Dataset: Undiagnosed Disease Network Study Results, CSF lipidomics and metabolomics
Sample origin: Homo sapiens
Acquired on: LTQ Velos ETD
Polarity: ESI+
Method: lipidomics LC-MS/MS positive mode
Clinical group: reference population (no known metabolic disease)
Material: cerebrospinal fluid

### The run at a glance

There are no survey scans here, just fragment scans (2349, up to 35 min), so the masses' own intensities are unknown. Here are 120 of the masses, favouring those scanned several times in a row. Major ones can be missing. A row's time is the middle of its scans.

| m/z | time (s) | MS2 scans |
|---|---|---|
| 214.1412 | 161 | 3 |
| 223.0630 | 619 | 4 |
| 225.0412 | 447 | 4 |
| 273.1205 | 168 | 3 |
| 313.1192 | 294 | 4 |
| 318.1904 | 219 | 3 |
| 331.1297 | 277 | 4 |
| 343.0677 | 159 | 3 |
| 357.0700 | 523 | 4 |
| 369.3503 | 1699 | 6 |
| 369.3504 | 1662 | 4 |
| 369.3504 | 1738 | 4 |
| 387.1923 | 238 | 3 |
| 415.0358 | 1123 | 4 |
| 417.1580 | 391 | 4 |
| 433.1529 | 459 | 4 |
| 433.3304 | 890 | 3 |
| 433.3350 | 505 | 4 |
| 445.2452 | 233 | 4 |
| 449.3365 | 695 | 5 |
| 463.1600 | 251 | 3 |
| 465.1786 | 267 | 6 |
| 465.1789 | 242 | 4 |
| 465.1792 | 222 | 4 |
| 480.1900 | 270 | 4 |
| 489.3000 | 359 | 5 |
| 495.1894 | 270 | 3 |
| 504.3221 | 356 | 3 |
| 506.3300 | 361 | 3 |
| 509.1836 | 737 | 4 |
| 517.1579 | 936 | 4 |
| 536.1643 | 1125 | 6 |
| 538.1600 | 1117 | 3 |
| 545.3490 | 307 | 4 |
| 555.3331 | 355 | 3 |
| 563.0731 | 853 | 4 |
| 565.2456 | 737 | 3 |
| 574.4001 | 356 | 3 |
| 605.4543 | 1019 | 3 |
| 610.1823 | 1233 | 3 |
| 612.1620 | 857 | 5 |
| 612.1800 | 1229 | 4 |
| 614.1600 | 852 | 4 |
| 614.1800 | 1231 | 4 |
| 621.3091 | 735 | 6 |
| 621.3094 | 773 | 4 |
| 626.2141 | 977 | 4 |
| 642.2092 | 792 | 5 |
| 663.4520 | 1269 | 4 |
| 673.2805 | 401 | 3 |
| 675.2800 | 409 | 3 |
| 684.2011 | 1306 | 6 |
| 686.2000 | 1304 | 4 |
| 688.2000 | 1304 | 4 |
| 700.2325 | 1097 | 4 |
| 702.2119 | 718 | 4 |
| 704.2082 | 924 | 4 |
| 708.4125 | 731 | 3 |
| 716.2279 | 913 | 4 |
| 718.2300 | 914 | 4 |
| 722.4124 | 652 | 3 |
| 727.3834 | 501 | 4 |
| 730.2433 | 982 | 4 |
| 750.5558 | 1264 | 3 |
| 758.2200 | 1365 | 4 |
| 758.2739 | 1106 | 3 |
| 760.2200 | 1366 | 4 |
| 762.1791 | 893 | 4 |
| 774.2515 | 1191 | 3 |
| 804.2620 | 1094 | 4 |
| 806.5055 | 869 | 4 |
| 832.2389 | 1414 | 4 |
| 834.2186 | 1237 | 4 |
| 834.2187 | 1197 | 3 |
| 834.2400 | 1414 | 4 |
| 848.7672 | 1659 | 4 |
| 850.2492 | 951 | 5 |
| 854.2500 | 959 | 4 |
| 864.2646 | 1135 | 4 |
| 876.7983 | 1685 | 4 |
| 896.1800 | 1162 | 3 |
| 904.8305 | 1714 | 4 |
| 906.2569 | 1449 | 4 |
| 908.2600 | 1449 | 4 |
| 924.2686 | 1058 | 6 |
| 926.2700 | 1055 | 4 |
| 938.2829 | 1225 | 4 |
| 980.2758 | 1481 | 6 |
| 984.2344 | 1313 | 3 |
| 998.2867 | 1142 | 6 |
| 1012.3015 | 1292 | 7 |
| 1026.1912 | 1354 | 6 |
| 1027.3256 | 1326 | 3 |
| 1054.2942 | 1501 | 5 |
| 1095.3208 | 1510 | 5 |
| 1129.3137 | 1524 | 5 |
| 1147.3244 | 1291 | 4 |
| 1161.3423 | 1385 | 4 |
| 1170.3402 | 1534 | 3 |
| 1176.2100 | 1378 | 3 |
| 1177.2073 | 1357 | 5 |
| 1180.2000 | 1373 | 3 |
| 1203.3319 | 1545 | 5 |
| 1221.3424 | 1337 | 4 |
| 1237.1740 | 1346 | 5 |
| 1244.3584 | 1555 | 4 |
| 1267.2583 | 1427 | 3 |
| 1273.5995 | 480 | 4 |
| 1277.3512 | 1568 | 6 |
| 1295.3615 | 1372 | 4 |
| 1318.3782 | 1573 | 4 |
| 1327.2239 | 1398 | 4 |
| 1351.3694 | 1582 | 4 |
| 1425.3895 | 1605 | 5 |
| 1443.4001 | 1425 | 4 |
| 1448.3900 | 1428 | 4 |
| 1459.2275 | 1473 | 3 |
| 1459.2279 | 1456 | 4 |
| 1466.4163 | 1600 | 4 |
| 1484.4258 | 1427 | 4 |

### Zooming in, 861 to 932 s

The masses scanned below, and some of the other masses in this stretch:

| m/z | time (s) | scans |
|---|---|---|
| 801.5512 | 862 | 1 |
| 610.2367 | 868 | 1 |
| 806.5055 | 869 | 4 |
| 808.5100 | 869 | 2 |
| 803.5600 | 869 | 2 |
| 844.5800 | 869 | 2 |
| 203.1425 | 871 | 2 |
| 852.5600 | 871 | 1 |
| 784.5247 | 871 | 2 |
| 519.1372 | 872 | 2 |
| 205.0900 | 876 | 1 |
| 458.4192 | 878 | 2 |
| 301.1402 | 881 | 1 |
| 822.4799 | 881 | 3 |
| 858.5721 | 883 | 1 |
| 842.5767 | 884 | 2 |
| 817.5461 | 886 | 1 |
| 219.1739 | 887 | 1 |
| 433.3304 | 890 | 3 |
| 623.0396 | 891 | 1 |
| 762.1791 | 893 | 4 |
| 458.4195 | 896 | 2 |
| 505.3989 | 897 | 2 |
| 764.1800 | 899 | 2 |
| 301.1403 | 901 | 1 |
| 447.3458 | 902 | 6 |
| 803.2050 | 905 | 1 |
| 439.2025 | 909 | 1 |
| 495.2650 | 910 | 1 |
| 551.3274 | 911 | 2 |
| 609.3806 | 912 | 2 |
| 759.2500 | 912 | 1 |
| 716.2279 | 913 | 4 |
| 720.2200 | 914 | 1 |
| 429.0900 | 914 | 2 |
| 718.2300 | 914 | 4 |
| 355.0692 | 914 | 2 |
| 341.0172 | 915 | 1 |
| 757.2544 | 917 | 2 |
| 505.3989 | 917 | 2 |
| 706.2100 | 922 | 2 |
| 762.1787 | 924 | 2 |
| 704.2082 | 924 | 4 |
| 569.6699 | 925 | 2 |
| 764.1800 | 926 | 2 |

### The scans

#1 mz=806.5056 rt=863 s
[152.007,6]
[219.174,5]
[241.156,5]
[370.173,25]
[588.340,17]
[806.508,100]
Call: [M+Na]+ of C48H69N3O6; a weak lead is CC(C)Cc1cc(Cn2c(=O)n(Cc3cc(CC(C)C)c(O)c(C(C)(C)C)c3)c(=O)n(Cc3cc(CC(C)C)c(O)c(C(C)(C)C)c3)c2=O)cc(C(C)(C)C)c1O or something close to it. Estimated probability 0.51. Likely class: Benzene and substituted derivatives.
Peaks: m/z 806.508 precursor | m/z 370.173 C18H25N3NaO4+ | m/z 241.156 C15H22NaO+ | m/z 219.174 C15H23O+ | m/z 152.007 C3H3N3NaO3+

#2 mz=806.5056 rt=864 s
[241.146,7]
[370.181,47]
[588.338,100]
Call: C48H69N3NaO6+; most likely C48H69N3O6 as [M+Na]+. No structure assigned. Estimated probability 0.75. Likely class: Benzene and substituted derivatives. This scan alone may not settle the call.
Peaks: m/z 588.338 C33H47N3NaO5+

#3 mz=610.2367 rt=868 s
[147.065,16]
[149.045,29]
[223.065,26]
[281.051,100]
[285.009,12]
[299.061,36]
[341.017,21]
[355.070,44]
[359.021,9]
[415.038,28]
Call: By mass alone: 149.045 C5H9O5+, 147.065 C6H11O4+. No confident formula. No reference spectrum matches.

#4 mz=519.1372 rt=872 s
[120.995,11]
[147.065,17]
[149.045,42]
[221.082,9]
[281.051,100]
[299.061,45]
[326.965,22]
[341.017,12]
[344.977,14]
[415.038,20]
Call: By mass alone: 149.045 C5H9O5+, 147.065 C6H11O4+. No confident formula. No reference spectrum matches.

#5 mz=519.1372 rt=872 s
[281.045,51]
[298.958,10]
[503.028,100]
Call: Likely siloxane background ion. This scan alone may not settle the call. Estimated probability 0.93.

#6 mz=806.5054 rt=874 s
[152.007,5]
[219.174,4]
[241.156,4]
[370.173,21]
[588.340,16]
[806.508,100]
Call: [M+Na]+ of C48H69N3O6; a weak lead is CC(C)Cc1cc(Cn2c(=O)n(Cc3cc(CC(C)C)c(O)c(C(C)(C)C)c3)c(=O)n(Cc3cc(CC(C)C)c(O)c(C(C)(C)C)c3)c2=O)cc(C(C)(C)C)c1O or something close to it. Estimated probability 0.51. Likely class: Benzene and substituted derivatives.
Peaks: m/z 806.508 precursor | m/z 370.173 C18H25N3NaO4+ | m/z 241.156 C15H22NaO+ | m/z 219.174 C15H23O+ | m/z 152.007 C3H3N3NaO3+

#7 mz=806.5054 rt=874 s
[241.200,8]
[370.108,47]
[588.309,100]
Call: C48H69N3NaO6+; most likely C48H69N3O6 as [M+Na]+. No structure assigned. Estimated probability 0.75. Likely class: Benzene and substituted derivatives. This scan alone may not settle the call.
Peaks: m/z 588.309 C37H43NNaO4+ | m/z 370.108 C23H16NO4+

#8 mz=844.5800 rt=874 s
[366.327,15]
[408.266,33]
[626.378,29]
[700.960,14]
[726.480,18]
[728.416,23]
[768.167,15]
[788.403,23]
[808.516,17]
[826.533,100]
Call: Tentative composition C49H83NO8P+. This scan alone may not settle the call. Much of the strong signal is not assigned to this ion.

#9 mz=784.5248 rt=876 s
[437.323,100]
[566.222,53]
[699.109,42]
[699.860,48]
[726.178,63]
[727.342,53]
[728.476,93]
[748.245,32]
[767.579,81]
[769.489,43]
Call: This mass peaks at the same time as that of scan 1, and together they fit one molecule, C48H69N3O6, as [M+Na]+ there and [M+H]+ here. That would make the ion C48H70N3O6+.

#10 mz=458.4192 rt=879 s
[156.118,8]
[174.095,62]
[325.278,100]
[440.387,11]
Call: Composition C27H56NO4+; not identified further. This scan alone may not settle the call. Much of the strong signal is not assigned to this ion.

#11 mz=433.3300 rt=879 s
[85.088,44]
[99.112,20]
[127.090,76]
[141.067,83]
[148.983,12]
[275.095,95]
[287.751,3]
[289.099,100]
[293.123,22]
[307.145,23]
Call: Tentative composition C27H45O4+. This scan alone may not settle the call. Much of the strong signal is not assigned to this ion.

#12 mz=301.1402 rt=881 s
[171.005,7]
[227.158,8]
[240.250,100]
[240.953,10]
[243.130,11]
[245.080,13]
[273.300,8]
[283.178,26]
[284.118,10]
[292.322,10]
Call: Tentative composition C16H22NaO4+.

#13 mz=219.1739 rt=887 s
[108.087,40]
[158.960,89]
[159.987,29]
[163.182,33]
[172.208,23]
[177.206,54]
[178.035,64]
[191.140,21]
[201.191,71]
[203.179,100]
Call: Tentative composition C15H23O+. Much of the strong signal is not assigned to this ion.

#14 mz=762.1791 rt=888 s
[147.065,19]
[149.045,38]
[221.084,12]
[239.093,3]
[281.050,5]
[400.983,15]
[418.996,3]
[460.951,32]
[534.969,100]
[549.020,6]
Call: Likely siloxane background ion. This scan alone may not settle the call. Estimated probability 0.93.

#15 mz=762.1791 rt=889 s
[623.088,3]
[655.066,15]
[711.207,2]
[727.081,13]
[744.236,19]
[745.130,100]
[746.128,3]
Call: Likely siloxane background ion. This scan alone may not settle the call. Estimated probability 0.93.

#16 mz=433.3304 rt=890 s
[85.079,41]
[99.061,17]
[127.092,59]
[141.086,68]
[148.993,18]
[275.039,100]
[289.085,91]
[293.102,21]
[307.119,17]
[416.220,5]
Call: Tentative composition C27H45O4+. This scan alone may not settle the call. Much of the strong signal is not assigned to this ion.

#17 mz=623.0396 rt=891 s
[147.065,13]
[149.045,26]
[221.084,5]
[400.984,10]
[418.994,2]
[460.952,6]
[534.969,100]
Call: By mass alone: 149.045 C5H9O5+, 147.065 C6H11O4+. No confident formula. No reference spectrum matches.

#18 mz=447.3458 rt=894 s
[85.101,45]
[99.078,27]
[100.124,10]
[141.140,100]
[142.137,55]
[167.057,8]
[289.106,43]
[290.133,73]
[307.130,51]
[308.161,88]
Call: Tentative composition C28H47O4+. This scan alone may not settle the call. Much of the strong signal is not assigned to this ion.

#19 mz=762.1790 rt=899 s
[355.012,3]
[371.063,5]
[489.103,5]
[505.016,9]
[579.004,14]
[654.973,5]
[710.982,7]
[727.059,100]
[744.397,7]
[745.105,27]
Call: Likely siloxane background ion. This scan alone may not settle the call. Estimated probability 0.93.

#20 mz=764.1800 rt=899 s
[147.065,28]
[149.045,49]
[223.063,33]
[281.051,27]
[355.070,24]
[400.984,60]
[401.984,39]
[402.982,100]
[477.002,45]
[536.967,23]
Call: By mass alone: 149.045 C5H9O5+, 147.065 C6H11O4+. No confident formula. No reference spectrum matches.

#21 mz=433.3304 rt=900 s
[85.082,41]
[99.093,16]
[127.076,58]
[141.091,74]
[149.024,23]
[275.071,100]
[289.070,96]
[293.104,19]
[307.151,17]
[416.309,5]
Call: Tentative composition C27H45O4+. This scan alone may not settle the call. Much of the strong signal is not assigned to this ion.

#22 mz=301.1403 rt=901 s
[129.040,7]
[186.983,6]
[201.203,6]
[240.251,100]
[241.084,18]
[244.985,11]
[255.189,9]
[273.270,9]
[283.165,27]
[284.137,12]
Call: Tentative composition C16H22NaO4+. This scan alone may not settle the call.

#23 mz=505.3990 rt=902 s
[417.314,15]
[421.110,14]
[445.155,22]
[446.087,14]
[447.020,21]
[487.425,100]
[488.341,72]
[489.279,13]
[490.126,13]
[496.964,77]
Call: Tentative composition C30H53N2O4+. This scan alone may not settle the call. Much of the strong signal is not assigned to this ion.

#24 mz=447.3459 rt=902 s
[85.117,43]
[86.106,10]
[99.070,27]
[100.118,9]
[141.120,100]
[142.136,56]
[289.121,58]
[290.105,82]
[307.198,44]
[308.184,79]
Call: Composition C28H47O4+; not identified further. This scan alone may not settle the call. Much of the strong signal is not assigned to this ion.

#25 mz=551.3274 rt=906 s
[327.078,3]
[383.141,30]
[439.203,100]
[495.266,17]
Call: [M+H]+ of C34H47O4P; best candidate, uncertain: bis(2,4-ditert-butylphenyl) phenyl phosphate, CC(C)(C)c1ccc(OP(=O)(Oc2ccccc2)Oc2ccc(C(C)(C)C)cc2C(C)(C)C)c(C(C)(C)C)c1. Estimated probability 0.55. Likely class: Organic phosphoric acids and derivatives.
Peaks: m/z 495.266 C30H40O4P+ (loss of C4H8) | m/z 439.203 C26H32O4P+ | m/z 383.141 C22H24O4P+
Candidates for C34H47O4P [M+H]+, with the chance of each: bis(2,4-ditert-butylphenyl) phenyl phosphate, CC(C)(C)c1ccc(OP(=O)(Oc2ccccc2)Oc2ccc(C(C)(C)C)cc2C(C)(C)C)c(C(C)(C)C)c1 0.55 | none of these 0.45

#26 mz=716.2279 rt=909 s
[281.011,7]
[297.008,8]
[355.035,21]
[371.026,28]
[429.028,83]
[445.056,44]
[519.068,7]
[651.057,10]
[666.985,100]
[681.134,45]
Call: Likely siloxane background ion. This scan alone may not settle the call. Estimated probability 0.93.

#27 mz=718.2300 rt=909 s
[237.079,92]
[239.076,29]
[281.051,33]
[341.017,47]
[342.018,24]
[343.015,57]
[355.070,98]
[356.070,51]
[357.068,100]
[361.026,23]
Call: No confident formula. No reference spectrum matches.

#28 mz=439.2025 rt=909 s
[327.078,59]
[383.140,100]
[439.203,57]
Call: C26H32O4P+; most likely C26H31O4P as [M+H]+. No structure assigned. Estimated probability 0.78.
Peaks: m/z 439.203 precursor | m/z 383.140 C22H24O4P+ (loss of C4H8) | m/z 327.078 C18H16O4P+

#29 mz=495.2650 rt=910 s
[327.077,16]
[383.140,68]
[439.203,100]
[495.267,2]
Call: [M+H]+ of C30H39O4P; best candidate, uncertain: tris(4-tert-butylphenyl) phosphate, CC(C)(C)c1ccc(OP(=O)(Oc2ccc(C(C)(C)C)cc2)Oc2ccc(C(C)(C)C)cc2)cc1. Estimated probability 0.53. Likely class: Organic phosphoric acids and derivatives.
Peaks: m/z 495.267 precursor | m/z 439.203 C26H32O4P+ (loss of C4H8) | m/z 383.140 C22H24O4P+ | m/z 327.077 C18H16O4P+
Candidates for C30H39O4P [M+H]+, with the chance of each: tris(4-tert-butylphenyl) phosphate, CC(C)(C)c1ccc(OP(=O)(Oc2ccc(C(C)(C)C)cc2)Oc2ccc(C(C)(C)C)cc2)cc1 0.53 | Tris(tert-butylphenyl) phosphate, CC(C)(C)c1ccccc1OP(=O)(Oc1ccccc1C(C)(C)C)Oc1ccccc1C(C)(C)C 0.09 | tris[4-(2-methylpropyl)phenyl] phosphate, CC(C)Cc1ccc(OP(=O)(Oc2ccc(CC(C)C)cc2)Oc2ccc(CC(C)C)cc2)cc1 0.06 | none of these 0.32

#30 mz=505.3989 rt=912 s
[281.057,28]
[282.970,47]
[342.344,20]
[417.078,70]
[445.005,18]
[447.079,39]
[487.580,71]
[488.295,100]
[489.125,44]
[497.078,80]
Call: Tentative composition C30H53N2O4+. This scan alone may not settle the call. Much of the strong signal is not assigned to this ion.

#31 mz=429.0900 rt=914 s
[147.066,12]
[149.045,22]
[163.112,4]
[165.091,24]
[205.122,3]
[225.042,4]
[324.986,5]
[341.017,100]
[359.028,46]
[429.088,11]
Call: Likely siloxane background ion. Estimated probability 0.95.

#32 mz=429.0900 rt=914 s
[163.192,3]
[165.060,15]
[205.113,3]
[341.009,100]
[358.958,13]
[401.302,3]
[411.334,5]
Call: Likely siloxane background ion. This scan alone may not settle the call. Estimated probability 0.93.

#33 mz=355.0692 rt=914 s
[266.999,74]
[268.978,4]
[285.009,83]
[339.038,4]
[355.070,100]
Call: Likely siloxane background ion. Estimated probability 0.95.

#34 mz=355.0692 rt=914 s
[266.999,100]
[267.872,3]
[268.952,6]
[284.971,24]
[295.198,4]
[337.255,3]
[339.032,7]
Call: Likely siloxane background ion. Estimated probability 0.95.

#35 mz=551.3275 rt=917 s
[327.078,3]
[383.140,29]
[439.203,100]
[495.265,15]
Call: [M+H]+ of C34H47O4P; best candidate, uncertain: bis(2,4-ditert-butylphenyl) phenyl phosphate, CC(C)(C)c1ccc(OP(=O)(Oc2ccccc2)Oc2ccc(C(C)(C)C)cc2C(C)(C)C)c(C(C)(C)C)c1. Estimated probability 0.55. Likely class: Organic phosphoric acids and derivatives.
Peaks: m/z 495.265 C30H40O4P+ (loss of C4H8) | m/z 439.203 C26H32O4P+ | m/z 383.140 C22H24O4P+
Candidates for C34H47O4P [M+H]+, with the chance of each: bis(2,4-ditert-butylphenyl) phenyl phosphate, CC(C)(C)c1ccc(OP(=O)(Oc2ccccc2)Oc2ccc(C(C)(C)C)cc2C(C)(C)C)c(C(C)(C)C)c1 0.55 | none of these 0.45

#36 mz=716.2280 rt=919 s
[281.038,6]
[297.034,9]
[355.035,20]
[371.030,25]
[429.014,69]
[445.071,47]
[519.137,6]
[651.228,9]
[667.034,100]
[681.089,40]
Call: Likely siloxane background ion. This scan alone may not settle the call. Estimated probability 0.93.

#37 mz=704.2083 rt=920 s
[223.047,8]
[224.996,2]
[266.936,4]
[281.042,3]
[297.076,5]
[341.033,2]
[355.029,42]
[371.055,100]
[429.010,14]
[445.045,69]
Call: Likely siloxane background ion. This scan alone may not settle the call. Estimated probability 0.93.

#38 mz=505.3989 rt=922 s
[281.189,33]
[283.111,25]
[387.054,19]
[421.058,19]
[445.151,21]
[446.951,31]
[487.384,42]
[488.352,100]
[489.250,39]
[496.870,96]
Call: Tentative composition C30H53N2O4+. This scan alone may not settle the call. Much of the strong signal is not assigned to this ion.

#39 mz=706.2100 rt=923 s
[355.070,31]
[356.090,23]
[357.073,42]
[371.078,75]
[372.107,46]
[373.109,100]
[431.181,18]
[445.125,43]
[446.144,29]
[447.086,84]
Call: Likely siloxane background ion. This scan alone may not settle the call. Estimated probability 0.93.

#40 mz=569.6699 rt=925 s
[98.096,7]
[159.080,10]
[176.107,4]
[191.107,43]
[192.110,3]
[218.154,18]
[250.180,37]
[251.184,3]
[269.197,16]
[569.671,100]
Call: By mass alone: 98.096 C6H12N+. No confident formula. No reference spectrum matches.

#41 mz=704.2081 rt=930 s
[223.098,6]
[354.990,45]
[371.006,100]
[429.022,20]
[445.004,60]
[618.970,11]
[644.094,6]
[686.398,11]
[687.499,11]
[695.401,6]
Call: Likely siloxane background ion. This scan alone may not settle the call. Estimated probability 0.93.

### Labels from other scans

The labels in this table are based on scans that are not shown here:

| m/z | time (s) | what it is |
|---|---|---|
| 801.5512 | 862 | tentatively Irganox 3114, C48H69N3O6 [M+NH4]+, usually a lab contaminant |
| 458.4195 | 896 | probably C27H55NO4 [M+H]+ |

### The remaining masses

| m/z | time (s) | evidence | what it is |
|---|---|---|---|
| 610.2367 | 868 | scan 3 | unassigned |
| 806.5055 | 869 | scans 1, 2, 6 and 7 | tentatively CC(C)Cc1cc(Cn2c(=O)n(Cc3cc(CC(C)C)c(O)c(C(C)(C)C)c3)c(=O)n(Cc3cc(CC(C)C)c(O)c(C(C)(C)C)c3)c2=O)cc(C(C)(C)C)c1O or an isomer, C48H69N3O6 [M+Na]+, usually a lab contaminant |
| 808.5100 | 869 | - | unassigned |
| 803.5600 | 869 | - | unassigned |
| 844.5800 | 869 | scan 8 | tentatively C49H83NO8P+ (the spectrum may be mixed) |
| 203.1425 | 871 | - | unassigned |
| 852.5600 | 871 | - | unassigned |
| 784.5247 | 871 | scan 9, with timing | probably [M+H]+ of the molecule that gives 806.5055 (C48H69N3O6), usually a lab contaminant |
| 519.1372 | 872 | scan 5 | probably a siloxane background ion |
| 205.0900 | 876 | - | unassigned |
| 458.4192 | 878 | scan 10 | probably C27H56NO4+ (the spectrum may be mixed) |
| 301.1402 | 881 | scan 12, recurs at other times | tentatively C16H22NaO4+ (perhaps background, or a peak's tail) |
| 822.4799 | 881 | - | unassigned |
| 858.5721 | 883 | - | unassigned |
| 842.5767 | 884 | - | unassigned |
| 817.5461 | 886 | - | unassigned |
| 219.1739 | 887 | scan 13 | tentatively C15H23O+ (the spectrum may be mixed) |
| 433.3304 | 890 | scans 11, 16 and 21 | tentatively C27H45O4+ (the spectrum may be mixed) |
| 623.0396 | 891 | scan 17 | unassigned |
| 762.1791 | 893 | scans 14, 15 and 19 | probably a siloxane background ion |
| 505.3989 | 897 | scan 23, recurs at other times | tentatively C30H53N2O4+ (the spectrum may be mixed) (perhaps background, or a peak's tail) |
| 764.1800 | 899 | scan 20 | unassigned |
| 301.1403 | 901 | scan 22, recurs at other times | tentatively C16H22NaO4+ (perhaps background, or a peak's tail) |
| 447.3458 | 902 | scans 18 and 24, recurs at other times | tentatively C28H47O4+ (the spectrum may be mixed) (perhaps background, or a peak's tail) |
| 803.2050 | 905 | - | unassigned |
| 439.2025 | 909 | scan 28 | probably C26H31O4P [M+H]+ |
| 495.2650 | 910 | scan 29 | tentatively tris(4-tert-butylphenyl) phosphate, C30H39O4P [M+H]+, usually a lab contaminant |
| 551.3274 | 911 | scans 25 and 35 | tentatively bis(2,4-ditert-butylphenyl) phenyl phosphate, C34H47O4P [M+H]+, usually a lab contaminant |
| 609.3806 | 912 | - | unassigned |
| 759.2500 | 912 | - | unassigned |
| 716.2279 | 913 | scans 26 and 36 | probably a siloxane background ion |
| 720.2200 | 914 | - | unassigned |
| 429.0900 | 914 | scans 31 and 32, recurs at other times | probably a siloxane background ion (perhaps background, or a peak's tail) |
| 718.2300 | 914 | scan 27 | unassigned |
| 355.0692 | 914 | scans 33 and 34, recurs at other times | probably a siloxane background ion (perhaps background, or a peak's tail) |
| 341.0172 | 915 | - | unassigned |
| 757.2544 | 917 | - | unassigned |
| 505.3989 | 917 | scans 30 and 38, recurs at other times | tentatively C30H53N2O4+ (the spectrum may be mixed) (perhaps background, or a peak's tail) |
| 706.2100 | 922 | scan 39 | probably a siloxane background ion |
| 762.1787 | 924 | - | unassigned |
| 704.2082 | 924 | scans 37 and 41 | probably a siloxane background ion |
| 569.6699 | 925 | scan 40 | unassigned |
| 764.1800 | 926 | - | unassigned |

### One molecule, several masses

- At 869 s, 2 masses probably come from one molecule, tentatively CC(C)Cc1cc(Cn2c(=O)n(Cc3cc(CC(C)C)c(O)c(C(C)(C)C)c3)c(=O)n(Cc3cc(CC(C)C)c(O)c(C(C)(C)C)c3)c2=O)cc(C(C)(C)C)c1O or an isomer (C48H69N3O6), usually a lab contaminant: 806.5055 [M+Na]+ and 784.5247 [M+H]+.